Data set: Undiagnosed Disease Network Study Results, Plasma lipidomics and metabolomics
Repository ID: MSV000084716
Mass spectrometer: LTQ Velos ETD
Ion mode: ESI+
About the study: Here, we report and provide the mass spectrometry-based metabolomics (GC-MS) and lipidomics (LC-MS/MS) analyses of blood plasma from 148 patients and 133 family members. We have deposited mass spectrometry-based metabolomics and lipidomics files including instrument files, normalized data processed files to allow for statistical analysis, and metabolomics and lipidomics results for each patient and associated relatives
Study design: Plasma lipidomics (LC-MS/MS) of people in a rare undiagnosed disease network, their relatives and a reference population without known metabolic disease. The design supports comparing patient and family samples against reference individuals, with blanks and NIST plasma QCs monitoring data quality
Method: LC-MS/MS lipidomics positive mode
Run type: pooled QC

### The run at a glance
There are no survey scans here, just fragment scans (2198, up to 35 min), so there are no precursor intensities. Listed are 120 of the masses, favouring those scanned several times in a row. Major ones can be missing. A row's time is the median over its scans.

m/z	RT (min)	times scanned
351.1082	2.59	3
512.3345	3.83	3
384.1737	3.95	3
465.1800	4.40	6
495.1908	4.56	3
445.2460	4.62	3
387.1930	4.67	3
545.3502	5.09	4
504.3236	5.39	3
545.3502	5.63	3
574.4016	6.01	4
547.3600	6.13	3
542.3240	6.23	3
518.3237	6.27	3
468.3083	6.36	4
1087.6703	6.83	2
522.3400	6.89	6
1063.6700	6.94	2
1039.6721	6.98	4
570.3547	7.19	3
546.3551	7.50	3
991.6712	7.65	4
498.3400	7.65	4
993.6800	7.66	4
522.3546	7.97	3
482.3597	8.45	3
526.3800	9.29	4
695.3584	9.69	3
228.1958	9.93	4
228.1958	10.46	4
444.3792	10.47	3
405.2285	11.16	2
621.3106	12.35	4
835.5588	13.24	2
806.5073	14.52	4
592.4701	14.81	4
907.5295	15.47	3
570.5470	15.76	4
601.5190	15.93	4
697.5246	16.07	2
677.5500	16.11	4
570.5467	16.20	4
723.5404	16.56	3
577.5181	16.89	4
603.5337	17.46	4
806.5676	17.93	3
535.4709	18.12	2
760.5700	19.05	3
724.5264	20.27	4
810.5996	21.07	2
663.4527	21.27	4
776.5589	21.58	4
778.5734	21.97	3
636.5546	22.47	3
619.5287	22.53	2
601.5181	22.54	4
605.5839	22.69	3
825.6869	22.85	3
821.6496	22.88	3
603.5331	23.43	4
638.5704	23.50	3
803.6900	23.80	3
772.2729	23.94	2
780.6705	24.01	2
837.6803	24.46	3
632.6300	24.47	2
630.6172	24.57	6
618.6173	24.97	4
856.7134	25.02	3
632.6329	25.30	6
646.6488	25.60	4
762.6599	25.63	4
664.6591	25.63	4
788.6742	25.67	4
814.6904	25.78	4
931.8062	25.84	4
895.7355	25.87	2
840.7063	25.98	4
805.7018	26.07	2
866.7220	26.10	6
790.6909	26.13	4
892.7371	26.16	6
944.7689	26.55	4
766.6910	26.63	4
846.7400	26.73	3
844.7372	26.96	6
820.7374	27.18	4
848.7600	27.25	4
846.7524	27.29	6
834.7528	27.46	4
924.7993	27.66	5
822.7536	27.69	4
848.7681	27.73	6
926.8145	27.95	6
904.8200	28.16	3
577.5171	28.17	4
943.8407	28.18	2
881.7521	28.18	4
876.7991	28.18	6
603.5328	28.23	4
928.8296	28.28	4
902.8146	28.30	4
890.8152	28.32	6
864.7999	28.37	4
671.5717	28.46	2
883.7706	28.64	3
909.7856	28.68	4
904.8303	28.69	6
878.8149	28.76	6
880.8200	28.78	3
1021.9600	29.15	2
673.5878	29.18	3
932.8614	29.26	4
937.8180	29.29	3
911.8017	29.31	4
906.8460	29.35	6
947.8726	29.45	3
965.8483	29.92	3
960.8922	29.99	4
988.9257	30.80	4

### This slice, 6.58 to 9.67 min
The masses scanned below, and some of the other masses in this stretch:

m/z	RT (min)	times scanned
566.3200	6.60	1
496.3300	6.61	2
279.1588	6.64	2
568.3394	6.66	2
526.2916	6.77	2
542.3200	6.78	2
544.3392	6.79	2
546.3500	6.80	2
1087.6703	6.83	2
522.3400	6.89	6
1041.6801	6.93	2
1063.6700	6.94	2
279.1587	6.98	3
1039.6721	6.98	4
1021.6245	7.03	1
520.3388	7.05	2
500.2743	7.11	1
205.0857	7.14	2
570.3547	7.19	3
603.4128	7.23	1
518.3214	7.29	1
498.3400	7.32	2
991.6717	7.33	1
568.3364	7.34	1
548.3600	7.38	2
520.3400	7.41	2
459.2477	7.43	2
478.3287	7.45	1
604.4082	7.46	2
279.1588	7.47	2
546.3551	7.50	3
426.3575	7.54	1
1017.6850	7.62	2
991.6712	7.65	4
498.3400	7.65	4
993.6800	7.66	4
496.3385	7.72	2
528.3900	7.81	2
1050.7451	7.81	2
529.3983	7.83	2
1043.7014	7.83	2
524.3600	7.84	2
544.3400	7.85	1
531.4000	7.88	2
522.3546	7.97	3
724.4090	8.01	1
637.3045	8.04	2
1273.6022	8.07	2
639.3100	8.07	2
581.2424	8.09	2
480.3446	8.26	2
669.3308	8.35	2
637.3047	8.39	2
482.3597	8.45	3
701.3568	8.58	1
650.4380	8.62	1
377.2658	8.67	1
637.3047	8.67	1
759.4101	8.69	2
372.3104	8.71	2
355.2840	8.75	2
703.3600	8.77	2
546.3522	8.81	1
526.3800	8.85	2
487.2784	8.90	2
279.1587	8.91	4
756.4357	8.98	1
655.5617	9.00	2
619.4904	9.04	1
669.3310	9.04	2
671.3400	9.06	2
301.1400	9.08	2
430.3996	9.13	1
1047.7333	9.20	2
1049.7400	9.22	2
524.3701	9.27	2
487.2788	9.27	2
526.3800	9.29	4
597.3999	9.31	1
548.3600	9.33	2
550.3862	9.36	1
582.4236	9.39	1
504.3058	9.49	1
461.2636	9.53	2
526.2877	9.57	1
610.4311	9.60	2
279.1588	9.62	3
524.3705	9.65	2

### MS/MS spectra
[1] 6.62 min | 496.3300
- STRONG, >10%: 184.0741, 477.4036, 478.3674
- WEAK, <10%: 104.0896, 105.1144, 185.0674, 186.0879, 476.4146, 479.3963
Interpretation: Tentative composition C24H49NO7P+. What was isolated is the M+2 isotope of that ion.

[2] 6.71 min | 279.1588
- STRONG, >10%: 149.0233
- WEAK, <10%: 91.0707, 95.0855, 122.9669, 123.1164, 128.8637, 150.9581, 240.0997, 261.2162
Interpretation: [M+H]+ of C16H22O4; a weak lead is Dibutyl phthalate, CCCCOC(=O)c1ccccc1C(=O)OCCCC or something close to it. Likely class: Benzene and substituted derivatives.
Fragment ions:
- 149.0233 C8H5O3+

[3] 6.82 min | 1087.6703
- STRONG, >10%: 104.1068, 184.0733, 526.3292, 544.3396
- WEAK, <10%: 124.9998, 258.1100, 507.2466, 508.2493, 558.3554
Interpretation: Tentative composition C56H101N2O14P2+.
Fragment ions:
- 104.1068 C5H14NO+
- 184.0733 C5H15NO4P+

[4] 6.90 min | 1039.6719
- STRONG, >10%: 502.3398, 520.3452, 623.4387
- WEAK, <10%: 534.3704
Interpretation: Tentative composition C52H101N2O14P2+. A better scan would help confirm this. Some main peaks are unassigned, so the spectrum may be mixed.

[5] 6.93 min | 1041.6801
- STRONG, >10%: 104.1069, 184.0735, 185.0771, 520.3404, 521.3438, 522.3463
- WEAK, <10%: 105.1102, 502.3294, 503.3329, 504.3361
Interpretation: Tentative composition C52H101N2O14P2+. What was isolated is the M+2 isotope of that ion.

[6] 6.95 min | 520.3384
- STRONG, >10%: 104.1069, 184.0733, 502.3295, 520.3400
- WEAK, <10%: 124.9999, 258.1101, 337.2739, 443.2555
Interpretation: Level 3: LPC 18:2 | C26H50NO7P | [M+H]+. The chain is known only by its carbons and double bonds.
Fragment ions:
- 104.1069 C5H14NO+
- 184.0733 C5H15NO4P+
- 502.3295 C26H49NO6P+
- 520.3400 precursor

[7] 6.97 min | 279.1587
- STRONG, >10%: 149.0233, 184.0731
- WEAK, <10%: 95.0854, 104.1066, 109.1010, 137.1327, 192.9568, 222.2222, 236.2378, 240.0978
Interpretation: Ion C16H23O4+, likely [M+H]+ of C16H22O4; structure open. A better scan would help confirm this.
Fragment ions:
- 95.0854 C7H11+
- 149.0233 C8H5O3+

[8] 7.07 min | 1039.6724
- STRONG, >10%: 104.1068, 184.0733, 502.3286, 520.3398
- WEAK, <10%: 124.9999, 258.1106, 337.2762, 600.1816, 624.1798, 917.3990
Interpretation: Appears at about the same time as scan 6, and together they fit one molecule, C26H50NO7P, as [M+H]+ there and [2M+H]+ here. So this ion is probably C52H101N2O14P2+.
Fragment ions:
- 104.1068 C5H14NO+
- 184.0733 C5H15NO4P+
- 502.3286 C26H49NO6P+

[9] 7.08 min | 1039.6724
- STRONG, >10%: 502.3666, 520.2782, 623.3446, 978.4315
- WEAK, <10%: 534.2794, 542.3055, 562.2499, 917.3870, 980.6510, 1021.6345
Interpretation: Elutes with scan 6, and together they fit one molecule, C26H50NO7P, as [M+H]+ there and [2M+H]+ here. The ion is then C52H101N2O14P2+.

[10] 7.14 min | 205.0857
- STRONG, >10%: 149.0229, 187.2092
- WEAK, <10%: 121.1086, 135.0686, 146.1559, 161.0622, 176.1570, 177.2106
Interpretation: Tentative composition C12H13O3+.
Fragment ions:
- 149.0229 C8H5O3+

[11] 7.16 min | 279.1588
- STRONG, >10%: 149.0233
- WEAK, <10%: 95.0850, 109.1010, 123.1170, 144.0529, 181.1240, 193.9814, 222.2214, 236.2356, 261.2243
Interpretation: [M+H]+ of C16H22O4; a weak lead is Dibutyl phthalate, CCCCOC(=O)c1ccccc1C(=O)OCCCC or something close to it.
Fragment ions:
- 95.0850 C7H11+
- 109.1010 C8H13+
- 149.0233 C8H5O3+

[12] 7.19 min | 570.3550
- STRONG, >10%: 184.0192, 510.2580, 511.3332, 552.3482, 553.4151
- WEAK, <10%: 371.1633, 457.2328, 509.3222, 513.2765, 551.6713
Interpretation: The ion is C30H53NO7P+. A better scan would help confirm this. Some main peaks are unassigned, so the spectrum may be mixed.

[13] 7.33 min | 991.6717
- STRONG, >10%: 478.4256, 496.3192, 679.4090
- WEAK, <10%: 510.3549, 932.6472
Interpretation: Tentative composition C48H101N2O14P2+. A better scan would help confirm this.
Fragment ions:
- 478.4256 C30H56NO3+
- 510.3549 C25H53NO7P+
- 679.4090 C29H65N2O11P2+

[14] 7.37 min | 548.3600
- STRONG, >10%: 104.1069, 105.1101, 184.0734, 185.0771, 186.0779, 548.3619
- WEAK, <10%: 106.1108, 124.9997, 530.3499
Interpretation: A weak lead: LPC 20:3, C28H52NO7P, [M+H]+. What was isolated is the M+2 isotope of that ion.

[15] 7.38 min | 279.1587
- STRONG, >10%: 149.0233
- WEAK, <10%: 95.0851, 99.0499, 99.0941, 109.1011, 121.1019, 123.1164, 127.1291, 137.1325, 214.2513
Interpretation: [M+H]+ of C16H22O4; a weak lead is Dibutyl phthalate, CCCCOC(=O)c1ccccc1C(=O)OCCCC or something close to it. Likely class: Benzene and substituted derivatives.
Fragment ions:
- 95.0851 C7H11+
- 149.0233 C8H5O3+

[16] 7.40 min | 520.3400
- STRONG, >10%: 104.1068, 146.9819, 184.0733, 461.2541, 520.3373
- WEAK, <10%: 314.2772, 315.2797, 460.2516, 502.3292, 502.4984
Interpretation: A weak lead: LPC 18:2, C26H50NO7P, [M+H]+.
Fragment ions:
- 104.1068 C5H14NO+
- 184.0733 C5H15NO4P+
- 502.3292 C26H49NO6P+
- 520.3373 precursor

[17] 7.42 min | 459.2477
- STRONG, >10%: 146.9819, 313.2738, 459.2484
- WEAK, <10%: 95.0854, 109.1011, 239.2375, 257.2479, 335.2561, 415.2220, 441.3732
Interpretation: [M+Na]+ of C21H41O7P; a weak lead is C=COP(=O)(O)OCC(O)COC(=O)CCCCCCCCCCCCCCC or something close to it. Likely class: Glycerophospholipids.
Fragment ions:
- 146.9819 C2H5NaO4P+
- 257.2479 C16H33O2+
- 313.2738 C19H37O3+
- 459.2484 precursor
Chance of each structure for C21H41O7P [M+Na]+:
- C=COP(=O)(O)OCC(O)COC(=O)CCCCCCCCCCCCCCC (25%)
- CCCCCCCCCCCCCCCC(=O)OCC(O)COP1(=O)OCCO1 (in silico) (10%)
- other (65%)

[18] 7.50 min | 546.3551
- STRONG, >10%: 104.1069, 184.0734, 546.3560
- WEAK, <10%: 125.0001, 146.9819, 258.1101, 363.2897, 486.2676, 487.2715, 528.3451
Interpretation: Probably LPC 20:3, C28H52NO7P, as [M+H]+.
Fragment ions:
- 104.1069 C5H14NO+
- 184.0734 C5H15NO4P+
- 528.3451 C28H51NO6P+
- 546.3560 precursor

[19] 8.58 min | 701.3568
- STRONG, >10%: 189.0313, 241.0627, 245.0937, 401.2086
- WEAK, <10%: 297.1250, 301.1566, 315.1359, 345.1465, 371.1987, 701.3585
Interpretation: Tentative composition C35H59O10P2+.
Fragment ions:
- 189.0313 C7H10O4P+
- 241.0627 C11H14O4P+
- 245.0937 C11H18O4P+
- 401.2086 C20H34O6P+
- 701.3585 precursor

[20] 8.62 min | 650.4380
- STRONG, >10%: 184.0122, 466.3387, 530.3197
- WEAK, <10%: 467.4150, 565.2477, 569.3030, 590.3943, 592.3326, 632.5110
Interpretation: Tentative composition C33H65NO9P+. A better scan would help confirm this.

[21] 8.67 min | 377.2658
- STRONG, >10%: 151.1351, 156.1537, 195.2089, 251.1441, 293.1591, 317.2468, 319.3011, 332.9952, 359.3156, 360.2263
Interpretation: Tentative composition C21H38NaO4+. Another ion of the same compound would help confirm this.

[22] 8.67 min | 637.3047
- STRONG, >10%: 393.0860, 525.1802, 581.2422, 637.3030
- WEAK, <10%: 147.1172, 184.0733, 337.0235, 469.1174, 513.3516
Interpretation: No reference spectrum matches. Tentative formulas, best first: C29H49O15+ 0.89. If right, neutral C29H48O15, [M+H]+. If C29H49O15+: fragment formulas: 581.2422 C25H41O15+, 525.1802 C21H33O15+, 469.1174 C17H25O15+, 393.0860 C11H21O15+. Mass differences fit C4H8 to 581.2422.

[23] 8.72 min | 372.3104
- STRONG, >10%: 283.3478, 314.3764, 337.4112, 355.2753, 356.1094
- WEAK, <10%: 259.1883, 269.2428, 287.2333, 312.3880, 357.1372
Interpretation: Tentative composition C21H42NO4+. Some main peaks are unassigned, so the spectrum may be mixed.

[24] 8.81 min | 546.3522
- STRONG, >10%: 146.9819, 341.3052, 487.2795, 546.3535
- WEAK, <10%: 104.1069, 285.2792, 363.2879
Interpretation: Probably LPC 18:0, C26H54NO7P, as [M+Na]+.
Fragment ions:
- 146.9819 C2H5NaO4P+
- 341.3052 C21H41O3+
- 487.2795 C23H45NaO7P+
- 546.3535 precursor

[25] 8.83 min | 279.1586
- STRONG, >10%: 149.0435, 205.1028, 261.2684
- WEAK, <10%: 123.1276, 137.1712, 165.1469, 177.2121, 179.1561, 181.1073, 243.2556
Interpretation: The ion is C16H23O4+. A better scan would help confirm this.

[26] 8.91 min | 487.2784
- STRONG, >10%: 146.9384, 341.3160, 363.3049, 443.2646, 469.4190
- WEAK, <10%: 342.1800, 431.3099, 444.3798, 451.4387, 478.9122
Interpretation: Tentative composition C23H45NaO7P+. A better scan would help confirm this. Some main peaks are unassigned, so the spectrum may be mixed.

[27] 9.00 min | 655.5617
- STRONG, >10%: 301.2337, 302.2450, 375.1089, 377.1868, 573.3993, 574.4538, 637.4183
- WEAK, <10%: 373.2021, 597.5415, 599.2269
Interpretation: Tentative composition C38H75N2O6+. A better scan would help confirm this.

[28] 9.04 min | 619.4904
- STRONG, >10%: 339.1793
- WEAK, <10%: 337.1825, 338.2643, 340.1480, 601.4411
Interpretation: Tentative composition C36H68NaO6+. A better scan would help confirm this.

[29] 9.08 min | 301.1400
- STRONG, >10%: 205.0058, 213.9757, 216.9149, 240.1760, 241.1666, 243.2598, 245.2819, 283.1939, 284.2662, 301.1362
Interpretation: Tentative composition C16H22NaO4+. A better scan would help confirm this. Some main peaks are unassigned, so the spectrum may be mixed.

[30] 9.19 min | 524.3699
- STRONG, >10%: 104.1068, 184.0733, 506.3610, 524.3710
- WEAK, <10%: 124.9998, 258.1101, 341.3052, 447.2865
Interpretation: Level 3: LPC 18:0 | C26H54NO7P | [M+H]+.
Fragment ions:
- 104.1068 C5H14NO+
- 184.0733 C5H15NO4P+
- 506.3610 C26H53NO6P+
- 524.3710 precursor

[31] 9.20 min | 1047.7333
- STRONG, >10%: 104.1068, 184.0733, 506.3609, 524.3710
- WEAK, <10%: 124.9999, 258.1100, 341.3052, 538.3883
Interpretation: Comes out with scan 30, and the two masses fit one molecule, C26H54NO7P, as [M+H]+ there and [2M+H]+ here. That would make the ion C52H109N2O14P2+.
Fragment ions:
- 104.1068 C5H14NO+
- 184.0733 C5H15NO4P+

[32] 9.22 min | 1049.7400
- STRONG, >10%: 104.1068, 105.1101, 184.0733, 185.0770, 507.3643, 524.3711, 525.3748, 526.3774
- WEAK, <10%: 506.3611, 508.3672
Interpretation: The ion is C52H109N2O14P2+. What was isolated is the M+2 isotope of that ion.

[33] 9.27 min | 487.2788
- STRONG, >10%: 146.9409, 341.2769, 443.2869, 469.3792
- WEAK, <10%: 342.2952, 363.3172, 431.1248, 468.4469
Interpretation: Tentative composition C23H45NaO7P+. A better scan would help confirm this.

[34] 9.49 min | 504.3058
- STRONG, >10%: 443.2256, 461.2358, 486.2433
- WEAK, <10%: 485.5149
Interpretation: Tentative composition C23H48NNaO7P+. A better scan would help confirm this. Some main peaks are unassigned, so the spectrum may be mixed.

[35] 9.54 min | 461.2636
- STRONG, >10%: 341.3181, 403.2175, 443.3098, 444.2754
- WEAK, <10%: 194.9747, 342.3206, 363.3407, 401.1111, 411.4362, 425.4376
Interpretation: The ion is C21H43NaO7P+. A better scan would help confirm this. Some main peaks are unassigned, so the spectrum may be mixed.

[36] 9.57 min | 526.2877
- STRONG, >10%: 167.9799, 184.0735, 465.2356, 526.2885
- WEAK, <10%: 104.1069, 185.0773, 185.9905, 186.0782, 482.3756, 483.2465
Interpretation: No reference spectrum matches. Tentative formulas, best first: C27H41N3NaO6+ 0.09. By mass alone: 104.1069 C5H14NO+.

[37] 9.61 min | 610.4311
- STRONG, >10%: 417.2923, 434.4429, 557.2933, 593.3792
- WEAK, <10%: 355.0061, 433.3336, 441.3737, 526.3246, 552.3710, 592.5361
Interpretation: Tentative composition C34H60NO8+. A better scan would help confirm this. Some main peaks are unassigned, so the spectrum may be mixed.

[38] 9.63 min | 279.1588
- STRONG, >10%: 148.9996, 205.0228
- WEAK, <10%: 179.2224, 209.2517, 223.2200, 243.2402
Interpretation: The ion is C16H23O4+. A better scan would help confirm this. Some main peaks are unassigned, so the spectrum may be mixed.

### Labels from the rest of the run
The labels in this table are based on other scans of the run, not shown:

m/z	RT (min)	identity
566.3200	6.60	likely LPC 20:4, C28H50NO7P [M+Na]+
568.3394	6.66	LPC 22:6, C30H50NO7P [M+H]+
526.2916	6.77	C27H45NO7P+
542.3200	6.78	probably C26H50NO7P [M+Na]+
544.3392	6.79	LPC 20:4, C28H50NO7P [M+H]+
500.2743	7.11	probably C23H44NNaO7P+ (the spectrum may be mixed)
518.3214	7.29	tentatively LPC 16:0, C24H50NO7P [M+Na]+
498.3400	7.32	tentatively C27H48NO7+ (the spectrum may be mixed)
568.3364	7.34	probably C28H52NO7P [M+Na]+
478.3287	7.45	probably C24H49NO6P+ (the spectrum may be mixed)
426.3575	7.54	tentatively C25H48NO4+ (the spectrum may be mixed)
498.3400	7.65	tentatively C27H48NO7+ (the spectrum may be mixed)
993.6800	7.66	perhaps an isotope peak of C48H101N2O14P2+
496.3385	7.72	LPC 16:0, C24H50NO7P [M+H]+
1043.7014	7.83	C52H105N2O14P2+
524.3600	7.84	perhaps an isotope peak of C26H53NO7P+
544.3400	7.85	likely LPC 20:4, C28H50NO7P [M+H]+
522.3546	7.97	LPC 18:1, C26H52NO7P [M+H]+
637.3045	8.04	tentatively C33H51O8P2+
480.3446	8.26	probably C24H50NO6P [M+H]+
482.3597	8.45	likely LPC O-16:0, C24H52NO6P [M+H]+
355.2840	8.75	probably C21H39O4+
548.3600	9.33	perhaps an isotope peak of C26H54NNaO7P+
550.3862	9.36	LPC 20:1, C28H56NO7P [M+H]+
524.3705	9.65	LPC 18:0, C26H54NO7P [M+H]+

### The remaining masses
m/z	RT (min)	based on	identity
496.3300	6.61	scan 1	perhaps an isotope peak of C24H49NO7P+
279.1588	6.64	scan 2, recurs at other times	tentatively Dibutyl phthalate or an isomer, C16H22O4 [M+H]+, usually a lab contaminant (perhaps background, or a peak's tail)
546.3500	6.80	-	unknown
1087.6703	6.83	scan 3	tentatively C56H101N2O14P2+
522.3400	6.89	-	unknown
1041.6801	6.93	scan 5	perhaps an isotope peak of C52H101N2O14P2+
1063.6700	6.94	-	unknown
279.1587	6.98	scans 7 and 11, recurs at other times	tentatively Dibutyl phthalate or an isomer, C16H22O4 [M+H]+, usually a lab contaminant (perhaps background, or a peak's tail)
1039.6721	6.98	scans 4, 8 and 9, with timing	probably [2M+H]+ of the molecule that gives 520.3388 (LPC 18:2)
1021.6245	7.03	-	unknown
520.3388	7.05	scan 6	LPC 18:2, C26H50NO7P [M+H]+
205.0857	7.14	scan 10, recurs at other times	tentatively C12H13O3+ (perhaps background, or a peak's tail)
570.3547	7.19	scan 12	probably C30H53NO7P+ (the spectrum may be mixed)
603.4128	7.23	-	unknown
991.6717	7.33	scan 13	tentatively C48H101N2O14P2+
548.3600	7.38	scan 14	perhaps an isotope peak of C28H53NO7P+
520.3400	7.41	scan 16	tentatively LPC 18:2, C26H50NO7P [M+H]+
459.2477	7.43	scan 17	tentatively C=COP(=O)(O)OCC(O)COC(=O)CCCCCCCCCCCCCCC or an isomer, C21H41O7P [M+Na]+
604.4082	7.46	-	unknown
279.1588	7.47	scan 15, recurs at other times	tentatively Dibutyl phthalate or an isomer, C16H22O4 [M+H]+, usually a lab contaminant (perhaps background, or a peak's tail)
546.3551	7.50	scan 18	likely LPC 20:3, C28H52NO7P [M+H]+
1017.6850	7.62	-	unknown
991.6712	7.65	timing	probably [2M+H]+ of the molecule that gives 496.3385 (LPC 16:0)
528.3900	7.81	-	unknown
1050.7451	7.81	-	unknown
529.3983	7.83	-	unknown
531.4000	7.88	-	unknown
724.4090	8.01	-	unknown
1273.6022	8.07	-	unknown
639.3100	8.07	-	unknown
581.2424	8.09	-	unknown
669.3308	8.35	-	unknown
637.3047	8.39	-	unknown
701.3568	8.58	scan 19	tentatively C35H59O10P2+
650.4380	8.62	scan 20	tentatively C33H65NO9P+
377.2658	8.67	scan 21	tentatively C21H38NaO4+
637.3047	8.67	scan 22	unknown
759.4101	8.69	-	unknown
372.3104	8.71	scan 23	tentatively C21H42NO4+ (the spectrum may be mixed)
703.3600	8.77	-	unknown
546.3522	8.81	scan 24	likely LPC 18:0, C26H54NO7P [M+Na]+
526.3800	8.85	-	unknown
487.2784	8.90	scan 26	tentatively C23H45NaO7P+ (the spectrum may be mixed)
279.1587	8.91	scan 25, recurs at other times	probably C16H23O4+ (perhaps background, or a peak's tail)
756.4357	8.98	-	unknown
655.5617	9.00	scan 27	tentatively C38H75N2O6+
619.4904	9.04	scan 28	tentatively C36H68NaO6+
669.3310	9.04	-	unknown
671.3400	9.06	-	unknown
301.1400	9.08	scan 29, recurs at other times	tentatively C16H22NaO4+ (the spectrum may be mixed) (perhaps background, or a peak's tail)
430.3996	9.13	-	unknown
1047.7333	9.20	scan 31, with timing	probably [2M+H]+ of the molecule that gives 524.3701 (LPC 18:0)
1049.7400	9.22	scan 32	perhaps an isotope peak of C52H109N2O14P2+
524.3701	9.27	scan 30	LPC 18:0, C26H54NO7P [M+H]+
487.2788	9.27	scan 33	tentatively C23H45NaO7P+
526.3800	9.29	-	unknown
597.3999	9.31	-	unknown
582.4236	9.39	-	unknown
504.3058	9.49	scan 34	tentatively C23H48NNaO7P+ (the spectrum may be mixed)
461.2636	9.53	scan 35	probably C21H43NaO7P+ (the spectrum may be mixed)
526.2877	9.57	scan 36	unknown
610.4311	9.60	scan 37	tentatively C34H60NO8+ (the spectrum may be mixed)
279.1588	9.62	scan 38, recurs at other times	probably C16H23O4+ (the spectrum may be mixed) (perhaps background, or a peak's tail)

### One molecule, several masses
- At 7.05 min, 2 masses probably come from one molecule, LPC 18:2 (C26H50NO7P): 520.3388 [M+H]+ and 1039.6721 [2M+H]+.
- At 7.72 min, 2 masses probably come from one molecule, LPC 16:0 (C24H50NO7P): 496.3385 [M+H]+ and 991.6712 [2M+H]+.
- At 9.27 min, 2 masses probably come from one molecule, LPC 18:0 (C26H54NO7P): 524.3701 [M+H]+ and 1047.7333 [2M+H]+.